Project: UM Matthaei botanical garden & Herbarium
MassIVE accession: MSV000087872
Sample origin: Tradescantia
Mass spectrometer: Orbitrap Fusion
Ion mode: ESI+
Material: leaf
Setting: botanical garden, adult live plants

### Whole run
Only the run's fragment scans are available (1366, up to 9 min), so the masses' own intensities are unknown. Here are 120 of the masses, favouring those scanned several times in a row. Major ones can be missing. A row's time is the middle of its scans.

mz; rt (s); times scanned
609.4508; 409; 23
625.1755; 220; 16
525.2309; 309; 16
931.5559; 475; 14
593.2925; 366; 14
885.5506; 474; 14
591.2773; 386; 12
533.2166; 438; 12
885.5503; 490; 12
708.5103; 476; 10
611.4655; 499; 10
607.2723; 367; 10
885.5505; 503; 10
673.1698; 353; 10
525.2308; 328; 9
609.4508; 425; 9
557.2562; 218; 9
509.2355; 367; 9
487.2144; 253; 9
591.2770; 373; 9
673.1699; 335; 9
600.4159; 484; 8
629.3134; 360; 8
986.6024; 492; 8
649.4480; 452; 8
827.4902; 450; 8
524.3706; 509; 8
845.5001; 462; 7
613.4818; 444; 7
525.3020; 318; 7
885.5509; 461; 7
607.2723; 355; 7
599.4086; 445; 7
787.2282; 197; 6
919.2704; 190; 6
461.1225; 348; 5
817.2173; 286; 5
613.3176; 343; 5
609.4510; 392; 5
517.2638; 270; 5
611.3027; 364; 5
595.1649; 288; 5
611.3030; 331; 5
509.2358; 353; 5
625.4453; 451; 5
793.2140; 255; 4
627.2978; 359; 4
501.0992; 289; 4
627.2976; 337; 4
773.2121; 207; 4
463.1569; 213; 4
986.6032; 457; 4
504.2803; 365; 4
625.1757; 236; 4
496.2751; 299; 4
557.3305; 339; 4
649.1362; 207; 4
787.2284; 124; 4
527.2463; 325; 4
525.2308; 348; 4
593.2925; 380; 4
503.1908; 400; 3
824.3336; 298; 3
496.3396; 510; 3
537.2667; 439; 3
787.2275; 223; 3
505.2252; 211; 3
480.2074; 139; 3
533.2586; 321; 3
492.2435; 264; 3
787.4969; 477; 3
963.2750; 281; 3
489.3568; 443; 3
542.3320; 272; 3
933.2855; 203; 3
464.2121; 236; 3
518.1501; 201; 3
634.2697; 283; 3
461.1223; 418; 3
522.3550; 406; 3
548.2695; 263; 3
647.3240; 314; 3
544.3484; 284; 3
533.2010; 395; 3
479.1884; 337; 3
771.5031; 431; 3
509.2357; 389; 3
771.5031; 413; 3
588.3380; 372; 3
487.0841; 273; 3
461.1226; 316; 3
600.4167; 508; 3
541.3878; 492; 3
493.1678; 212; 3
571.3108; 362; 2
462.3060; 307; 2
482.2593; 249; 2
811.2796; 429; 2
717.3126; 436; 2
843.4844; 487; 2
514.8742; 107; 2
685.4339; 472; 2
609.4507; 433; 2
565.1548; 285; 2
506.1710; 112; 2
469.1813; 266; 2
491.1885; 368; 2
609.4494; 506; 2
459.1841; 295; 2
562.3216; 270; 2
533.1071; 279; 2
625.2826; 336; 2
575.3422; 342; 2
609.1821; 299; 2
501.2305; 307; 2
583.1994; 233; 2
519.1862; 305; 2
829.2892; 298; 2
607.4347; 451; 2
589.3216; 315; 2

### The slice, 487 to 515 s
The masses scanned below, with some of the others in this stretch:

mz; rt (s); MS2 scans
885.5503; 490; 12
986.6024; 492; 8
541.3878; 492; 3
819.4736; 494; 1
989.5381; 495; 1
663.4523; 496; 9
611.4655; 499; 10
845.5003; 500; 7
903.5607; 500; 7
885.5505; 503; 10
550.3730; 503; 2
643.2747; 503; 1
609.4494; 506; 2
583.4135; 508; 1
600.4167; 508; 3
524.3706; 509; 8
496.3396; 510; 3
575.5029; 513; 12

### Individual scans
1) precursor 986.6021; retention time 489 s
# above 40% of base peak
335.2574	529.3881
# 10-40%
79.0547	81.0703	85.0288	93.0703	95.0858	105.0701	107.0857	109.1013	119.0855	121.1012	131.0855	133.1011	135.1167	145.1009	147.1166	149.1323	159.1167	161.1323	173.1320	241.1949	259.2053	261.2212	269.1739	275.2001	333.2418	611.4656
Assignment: Small ions: 161.1323 C12H17+, 159.1167 C12H15+, 135.1167 C10H15+, 133.1011 C10H13+, 131.0855 C10H11+, 121.1012 C9H13+, 119.0855 C9H11+, 109.1013 C8H13+, 107.0857 C8H11+, 105.0701 C8H9+, 95.0858 C7H11+, 93.0703 C7H9+, 85.0288 C4H5O2+, 81.0703 C6H9+, 79.0547 C6H7+.

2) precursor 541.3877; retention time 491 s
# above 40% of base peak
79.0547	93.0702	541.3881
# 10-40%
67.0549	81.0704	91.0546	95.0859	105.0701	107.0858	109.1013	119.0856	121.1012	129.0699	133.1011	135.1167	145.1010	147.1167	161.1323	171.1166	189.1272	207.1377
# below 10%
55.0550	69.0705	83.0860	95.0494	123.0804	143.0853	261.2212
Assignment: Best ion formula, uncertain: C34H53O5+.
Peak formulas, by exact mass:
55.0550 = C4H7+
67.0549 = C5H7+
69.0705 = C5H9+
79.0547 = C6H7+
81.0704 = C6H9+
83.0860 = C6H11+
91.0546 = C7H7+
93.0702 = C7H9+
95.0494 = C6H7O+
95.0859 = C7H11+
105.0701 = C8H9+
107.0858 = C8H11+
109.1013 = C8H13+
119.0856 = C9H11+
121.1012 = C9H13+
123.0804 = C8H11O+
129.0699 = C10H9+
133.1011 = C10H13+
135.1167 = C10H15+
143.0853 = C11H11+
145.1010 = C11H13+
147.1167 = C11H15+
161.1323 = C12H17+
171.1166 = C13H15+
189.1272 = C13H17O+
207.1377 = C13H19O2+
261.2212 = C18H29O+
541.3881 = precursor

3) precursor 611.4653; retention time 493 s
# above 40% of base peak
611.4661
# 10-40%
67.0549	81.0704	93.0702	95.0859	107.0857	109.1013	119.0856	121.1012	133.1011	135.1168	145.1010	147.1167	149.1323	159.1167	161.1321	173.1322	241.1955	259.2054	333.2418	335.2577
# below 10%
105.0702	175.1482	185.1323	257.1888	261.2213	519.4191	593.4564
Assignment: Composition C39H63O5+; not identified further.
Peak formulas, by exact mass:
67.0549 = C5H7+
81.0704 = C6H9+
93.0702 = C7H9+
95.0859 = C7H11+
105.0702 = C8H9+
107.0857 = C8H11+
109.1013 = C8H13+
119.0856 = C9H11+
121.1012 = C9H13+
133.1011 = C10H13+
135.1168 = C10H15+
145.1010 = C11H13+
147.1167 = C11H15+
149.1323 = C11H17+
159.1167 = C12H15+
161.1321 = C12H17+
173.1322 = C13H17+
175.1482 = C13H19+
185.1323 = C14H17+
241.1955 = C18H25+
259.2054 = C18H27O+
261.2213 = C18H29O+
593.4564 = C39H61O4+ (H2O lost)
611.4661 = precursor

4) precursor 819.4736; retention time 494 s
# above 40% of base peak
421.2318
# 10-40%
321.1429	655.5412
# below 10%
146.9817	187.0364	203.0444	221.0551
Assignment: Best ion formula, uncertain: C36H78NaO14P2+.

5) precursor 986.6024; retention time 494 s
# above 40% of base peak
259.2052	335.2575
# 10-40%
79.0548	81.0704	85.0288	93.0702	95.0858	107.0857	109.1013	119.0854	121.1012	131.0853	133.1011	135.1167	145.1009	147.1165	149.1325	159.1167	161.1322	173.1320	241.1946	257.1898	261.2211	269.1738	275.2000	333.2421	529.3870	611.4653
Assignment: Small ions: 159.1167 C12H15+, 149.1325 C11H17+, 135.1167 C10H15+, 133.1011 C10H13+, 121.1012 C9H13+, 119.0854 C9H11+, 109.1013 C8H13+, 107.0857 C8H11+, 95.0858 C7H11+, 93.0702 C7H9+, 85.0288 C4H5O2+, 81.0704 C6H9+, 79.0548 C6H7+.

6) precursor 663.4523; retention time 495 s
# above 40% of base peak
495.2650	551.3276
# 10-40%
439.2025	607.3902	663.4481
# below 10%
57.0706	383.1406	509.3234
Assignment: [M+H]+ of C42H63O4P, probably Tris(2,4-di-tert-butylphenyl)phosphate, CC(C)(C)c1ccc(OP(=O)(Oc2ccc(C(C)(C)C)cc2C(C)(C)C)Oc2ccc(C(C)(C)C)cc2C(C)(C)C)c(C(C)(C)C)c1.

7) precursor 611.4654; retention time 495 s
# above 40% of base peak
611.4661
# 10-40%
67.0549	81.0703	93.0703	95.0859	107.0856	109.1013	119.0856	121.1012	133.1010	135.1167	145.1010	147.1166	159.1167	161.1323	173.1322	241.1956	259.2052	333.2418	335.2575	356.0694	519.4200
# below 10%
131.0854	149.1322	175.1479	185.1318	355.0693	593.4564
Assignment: Composition C39H63O5+; not identified further.
Peak formulas, by exact mass:
67.0549 = C5H7+
81.0703 = C6H9+
93.0703 = C7H9+
95.0859 = C7H11+
107.0856 = C8H11+
109.1013 = C8H13+
119.0856 = C9H11+
121.1012 = C9H13+
131.0854 = C10H11+
133.1010 = C10H13+
135.1167 = C10H15+
145.1010 = C11H13+
147.1166 = C11H15+
149.1322 = C11H17+
159.1167 = C12H15+
161.1323 = C12H17+
173.1322 = C13H17+
175.1479 = C13H19+
241.1956 = C18H25+
259.2052 = C18H27O+
519.4200 = C36H55O2+ (C3H8O3 lost)
593.4564 = C39H61O4+ (H2O lost)
611.4661 = precursor

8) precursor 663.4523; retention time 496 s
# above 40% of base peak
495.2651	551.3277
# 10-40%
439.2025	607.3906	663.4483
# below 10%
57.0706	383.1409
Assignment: [M+H]+ of C42H63O4P, probably Tris(2,4-di-tert-butylphenyl)phosphate, CC(C)(C)c1ccc(OP(=O)(Oc2ccc(C(C)(C)C)cc2C(C)(C)C)Oc2ccc(C(C)(C)C)cc2C(C)(C)C)c(C(C)(C)C)c1.

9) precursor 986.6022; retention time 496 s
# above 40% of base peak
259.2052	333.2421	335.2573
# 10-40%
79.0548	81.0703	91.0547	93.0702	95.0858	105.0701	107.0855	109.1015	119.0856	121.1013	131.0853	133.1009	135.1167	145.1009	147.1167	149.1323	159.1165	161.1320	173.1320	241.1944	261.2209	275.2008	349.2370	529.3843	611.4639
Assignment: Small ions: 147.1167 C11H15+, 135.1167 C10H15+, 121.1013 C9H13+, 119.0856 C9H11+, 109.1015 C8H13+, 107.0855 C8H11+, 105.0701 C8H9+, 95.0858 C7H11+, 93.0702 C7H9+, 91.0547 C7H7+, 81.0703 C6H9+, 79.0548 C6H7+.

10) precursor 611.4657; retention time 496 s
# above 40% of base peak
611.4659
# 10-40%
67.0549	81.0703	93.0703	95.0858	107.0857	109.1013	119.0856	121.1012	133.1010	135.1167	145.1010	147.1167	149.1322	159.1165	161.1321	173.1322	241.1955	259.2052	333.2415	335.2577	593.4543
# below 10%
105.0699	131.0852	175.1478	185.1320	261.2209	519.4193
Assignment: Composition C39H63O5+; not identified further.
Peak formulas, by exact mass:
67.0549 = C5H7+
81.0703 = C6H9+
93.0703 = C7H9+
95.0858 = C7H11+
105.0699 = C8H9+
107.0857 = C8H11+
109.1013 = C8H13+
119.0856 = C9H11+
121.1012 = C9H13+
131.0852 = C10H11+
133.1010 = C10H13+
135.1167 = C10H15+
145.1010 = C11H13+
147.1167 = C11H15+
149.1322 = C11H17+
159.1165 = C12H15+
161.1321 = C12H17+
173.1322 = C13H17+
175.1478 = C13H19+
185.1320 = C14H17+
241.1955 = C18H25+
261.2209 = C18H29O+
519.4193 = C36H55O2+ (C3H8O3 lost)
611.4659 = precursor

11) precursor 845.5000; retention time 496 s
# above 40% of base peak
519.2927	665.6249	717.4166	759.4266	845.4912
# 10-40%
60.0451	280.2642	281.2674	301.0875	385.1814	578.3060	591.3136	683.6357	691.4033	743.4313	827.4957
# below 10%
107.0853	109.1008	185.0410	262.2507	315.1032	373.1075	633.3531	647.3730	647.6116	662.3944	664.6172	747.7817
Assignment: Small ions: 107.0853 C8H11+.

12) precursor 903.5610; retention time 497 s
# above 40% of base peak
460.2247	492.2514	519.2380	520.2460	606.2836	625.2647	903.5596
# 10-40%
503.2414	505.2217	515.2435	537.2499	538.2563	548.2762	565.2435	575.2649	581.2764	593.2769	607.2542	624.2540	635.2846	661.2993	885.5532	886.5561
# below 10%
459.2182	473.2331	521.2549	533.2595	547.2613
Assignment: Best ion formula, uncertain: C55H75N4O7+. A better scan would help confirm this.
Peak formulas, by exact mass:
460.2247 = C27H30N3O4+
473.2331 = C30H33O5+
503.2414 = C29H33N3O5+•
515.2435 = C32H35O6+
519.2380 = C31H35O7+
520.2460 = C29H34N3O6+
537.2499 = C32H33N4O4+
538.2563 = C29H36N3O7+
547.2613 = C35H35N2O4+
548.2762 = C31H38N3O6+
575.2649 = C35H35N4O4+
581.2764 = C34H37N4O5+
593.2769 = C35H37N4O5+
606.2836 = C36H38N4O5+•
885.5532 = C55H73N4O6+ (H2O lost)
903.5596 = precursor
Structure candidates for C55H74N4O7 [M+H]+, most likely first:
C=Cc1c(C)c2cc3nc(c4c5nc(cc6[nH]c(cc1[nH]2)c(C)c6CC)C(C)=C5C(=O)OC4(O)C(=O)OC)C(CCC(=O)OCC=C(C)CCCC(C)CCCC(C)CCCC(C)C)C3C (0.10)
something else (0.90)

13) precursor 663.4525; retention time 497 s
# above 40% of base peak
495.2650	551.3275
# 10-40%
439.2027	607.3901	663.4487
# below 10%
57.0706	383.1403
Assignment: [M+H]+ of C42H63O4P, probably Tris(2,4-di-tert-butylphenyl)phosphate, CC(C)(C)c1ccc(OP(=O)(Oc2ccc(C(C)(C)C)cc2C(C)(C)C)Oc2ccc(C(C)(C)C)cc2C(C)(C)C)c(C(C)(C)C)c1.

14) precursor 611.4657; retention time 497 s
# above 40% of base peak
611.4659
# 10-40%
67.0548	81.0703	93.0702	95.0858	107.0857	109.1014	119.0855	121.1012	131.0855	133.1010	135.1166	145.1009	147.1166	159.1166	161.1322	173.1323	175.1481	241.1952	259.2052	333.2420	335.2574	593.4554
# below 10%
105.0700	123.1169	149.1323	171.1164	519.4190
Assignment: Composition C39H63O5+; not identified further.
Peak formulas, by exact mass:
67.0548 = C5H7+
81.0703 = C6H9+
93.0702 = C7H9+
95.0858 = C7H11+
105.0700 = C8H9+
107.0857 = C8H11+
109.1014 = C8H13+
119.0855 = C9H11+
121.1012 = C9H13+
123.1169 = C9H15+
131.0855 = C10H11+
133.1010 = C10H13+
135.1166 = C10H15+
145.1009 = C11H13+
147.1166 = C11H15+
149.1323 = C11H17+
159.1166 = C12H15+
161.1322 = C12H17+
171.1164 = C13H15+
173.1323 = C13H17+
175.1481 = C13H19+
241.1952 = C18H25+
259.2052 = C18H27O+
611.4659 = precursor

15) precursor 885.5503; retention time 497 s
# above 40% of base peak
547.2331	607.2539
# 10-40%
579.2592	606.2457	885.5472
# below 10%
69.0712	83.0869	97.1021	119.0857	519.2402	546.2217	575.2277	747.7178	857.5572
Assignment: Best ion formula, uncertain: C55H73N4O6+.

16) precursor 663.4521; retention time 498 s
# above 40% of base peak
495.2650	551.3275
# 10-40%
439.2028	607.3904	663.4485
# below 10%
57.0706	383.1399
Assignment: [M+H]+ of C42H63O4P, probably Tris(2,4-di-tert-butylphenyl)phosphate, CC(C)(C)c1ccc(OP(=O)(Oc2ccc(C(C)(C)C)cc2C(C)(C)C)Oc2ccc(C(C)(C)C)cc2C(C)(C)C)c(C(C)(C)C)c1.

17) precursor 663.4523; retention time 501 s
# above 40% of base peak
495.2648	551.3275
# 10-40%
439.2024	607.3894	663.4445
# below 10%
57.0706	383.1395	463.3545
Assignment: [M+H]+ of C42H63O4P, probably Tris(2,4-di-tert-butylphenyl)phosphate, CC(C)(C)c1ccc(OP(=O)(Oc2ccc(C(C)(C)C)cc2C(C)(C)C)Oc2ccc(C(C)(C)C)cc2C(C)(C)C)c(C(C)(C)C)c1.

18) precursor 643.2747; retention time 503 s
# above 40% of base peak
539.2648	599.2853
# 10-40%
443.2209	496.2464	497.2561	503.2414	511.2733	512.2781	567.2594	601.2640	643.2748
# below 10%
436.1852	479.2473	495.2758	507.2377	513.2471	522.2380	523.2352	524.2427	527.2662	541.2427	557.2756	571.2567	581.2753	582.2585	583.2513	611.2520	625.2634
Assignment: Best ion formula, uncertain: C35H39N4O8+.

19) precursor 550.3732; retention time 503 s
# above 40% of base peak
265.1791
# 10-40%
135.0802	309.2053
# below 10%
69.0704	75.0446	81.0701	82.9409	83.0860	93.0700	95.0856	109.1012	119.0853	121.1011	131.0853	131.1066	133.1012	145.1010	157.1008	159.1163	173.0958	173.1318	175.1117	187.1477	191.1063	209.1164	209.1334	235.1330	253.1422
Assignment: Composition C31H52NO7+; not identified further.

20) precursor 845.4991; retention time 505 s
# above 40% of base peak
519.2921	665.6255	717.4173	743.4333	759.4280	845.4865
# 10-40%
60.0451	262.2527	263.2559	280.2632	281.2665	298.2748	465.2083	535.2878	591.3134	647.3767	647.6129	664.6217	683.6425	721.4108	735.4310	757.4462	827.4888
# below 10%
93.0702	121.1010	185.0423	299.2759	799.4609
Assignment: Small ions: 121.1010 C9H13+, 93.0702 C7H9+.

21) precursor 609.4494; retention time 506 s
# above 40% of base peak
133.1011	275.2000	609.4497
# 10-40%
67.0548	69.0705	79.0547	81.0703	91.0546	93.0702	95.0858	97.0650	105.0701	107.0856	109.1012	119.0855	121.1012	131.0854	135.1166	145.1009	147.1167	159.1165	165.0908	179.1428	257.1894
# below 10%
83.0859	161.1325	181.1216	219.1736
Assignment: Best ion formula, uncertain: C39H61O5+.
Peak formulas, by exact mass:
67.0548 = C5H7+
69.0705 = C5H9+
79.0547 = C6H7+
81.0703 = C6H9+
83.0859 = C6H11+
91.0546 = C7H7+
93.0702 = C7H9+
95.0858 = C7H11+
97.0650 = C6H9O+
105.0701 = C8H9+
107.0856 = C8H11+
109.1012 = C8H13+
119.0855 = C9H11+
121.1012 = C9H13+
131.0854 = C10H11+
133.1011 = C10H13+
135.1166 = C10H15+
145.1009 = C11H13+
147.1167 = C11H15+
159.1165 = C12H15+
161.1325 = C12H17+
165.0908 = C10H13O2+
179.1428 = C12H19O+
609.4497 = precursor

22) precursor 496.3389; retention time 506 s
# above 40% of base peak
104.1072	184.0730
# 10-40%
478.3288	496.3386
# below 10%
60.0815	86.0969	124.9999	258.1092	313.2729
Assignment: [M+H]+ of LPC 16:0, C24H50NO7P (rule-based lipid annotation). The spectrum gives chain length, not branching or attachment site.
Peak formulas, by exact mass:
86.0969 = C5H12N+
104.1072 = C5H14NO+
184.0730 = C5H15NO4P+
478.3288 = C24H49NO6P+ (H2O lost)
496.3386 = precursor

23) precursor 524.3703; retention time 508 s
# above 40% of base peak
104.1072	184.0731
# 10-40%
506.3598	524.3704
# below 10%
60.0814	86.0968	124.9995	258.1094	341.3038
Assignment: Fragments are those of a lysophosphatidylcholine. Mass fits LPC 18:0, C26H54NO7P, as [M+H]+. The spectrum gives chain length, not branching or attachment site.
Peak formulas, by exact mass:
86.0968 = C5H12N+
104.1072 = C5H14NO+
184.0731 = C5H15NO4P+
524.3704 = precursor

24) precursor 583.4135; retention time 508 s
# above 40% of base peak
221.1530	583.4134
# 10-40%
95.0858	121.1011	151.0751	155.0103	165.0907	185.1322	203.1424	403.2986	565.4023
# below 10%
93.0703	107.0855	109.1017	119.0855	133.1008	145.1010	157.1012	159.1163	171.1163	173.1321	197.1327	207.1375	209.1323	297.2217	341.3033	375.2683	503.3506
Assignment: Likely formula C40H54O3 ([M+H]+, ion C40H55O3+).

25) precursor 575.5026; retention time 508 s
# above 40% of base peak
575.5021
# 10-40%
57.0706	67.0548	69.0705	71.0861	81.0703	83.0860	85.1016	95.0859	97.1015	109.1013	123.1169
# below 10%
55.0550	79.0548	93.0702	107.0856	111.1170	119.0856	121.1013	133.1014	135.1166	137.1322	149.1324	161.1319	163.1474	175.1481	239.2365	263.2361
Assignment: Likely formula C37H68O5 ([M+H-H2O]+, ion C37H67O4+).
Peak formulas, by exact mass:
55.0550 = C4H7+
57.0706 = C4H9+
67.0548 = C5H7+
69.0705 = C5H9+
71.0861 = C5H11+
79.0548 = C6H7+
81.0703 = C6H9+
83.0860 = C6H11+
85.1016 = C6H13+
93.0702 = C7H9+
95.0859 = C7H11+
97.1015 = C7H13+
107.0856 = C8H11+
109.1013 = C8H13+
111.1170 = C8H15+
119.0856 = C9H11+
121.1013 = C9H13+
123.1169 = C9H15+
133.1014 = C10H13+
135.1166 = C10H15+
137.1322 = C10H17+
149.1324 = C11H17+
161.1319 = C12H17+
175.1481 = C13H19+
239.2365 = C16H31O+
575.5021 = precursor

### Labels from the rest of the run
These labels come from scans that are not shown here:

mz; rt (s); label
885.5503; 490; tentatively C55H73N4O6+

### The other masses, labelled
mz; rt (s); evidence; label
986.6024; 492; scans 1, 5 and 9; no label
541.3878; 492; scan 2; tentatively C34H53O5+
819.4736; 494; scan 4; tentatively C36H78NaO14P2+
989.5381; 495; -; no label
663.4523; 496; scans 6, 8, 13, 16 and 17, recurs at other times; likely Tris(2,4-di-tert-butylphenyl)phosphate, C42H63O4P [M+H]+, usually a lab contaminant (perhaps background, or a peak's tail)
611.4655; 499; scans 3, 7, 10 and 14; C39H63O5+
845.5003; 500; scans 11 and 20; no label
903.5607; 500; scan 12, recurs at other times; tentatively C55H75N4O7+ (perhaps background, or a peak's tail)
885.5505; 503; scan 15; tentatively C55H73N4O6+
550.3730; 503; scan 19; probably C31H52NO7+
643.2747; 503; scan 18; tentatively C35H39N4O8+
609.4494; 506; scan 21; tentatively C39H61O5+
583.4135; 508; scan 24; probably C40H54O3 [M+H]+
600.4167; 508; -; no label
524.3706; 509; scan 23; LPC 18:0, C26H54NO7P [M+H]+
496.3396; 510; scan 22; LPC 16:0, C24H50NO7P [M+H]+
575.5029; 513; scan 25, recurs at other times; probably C37H68O5 [M+H-H2O]+ (perhaps background, or a peak's tail)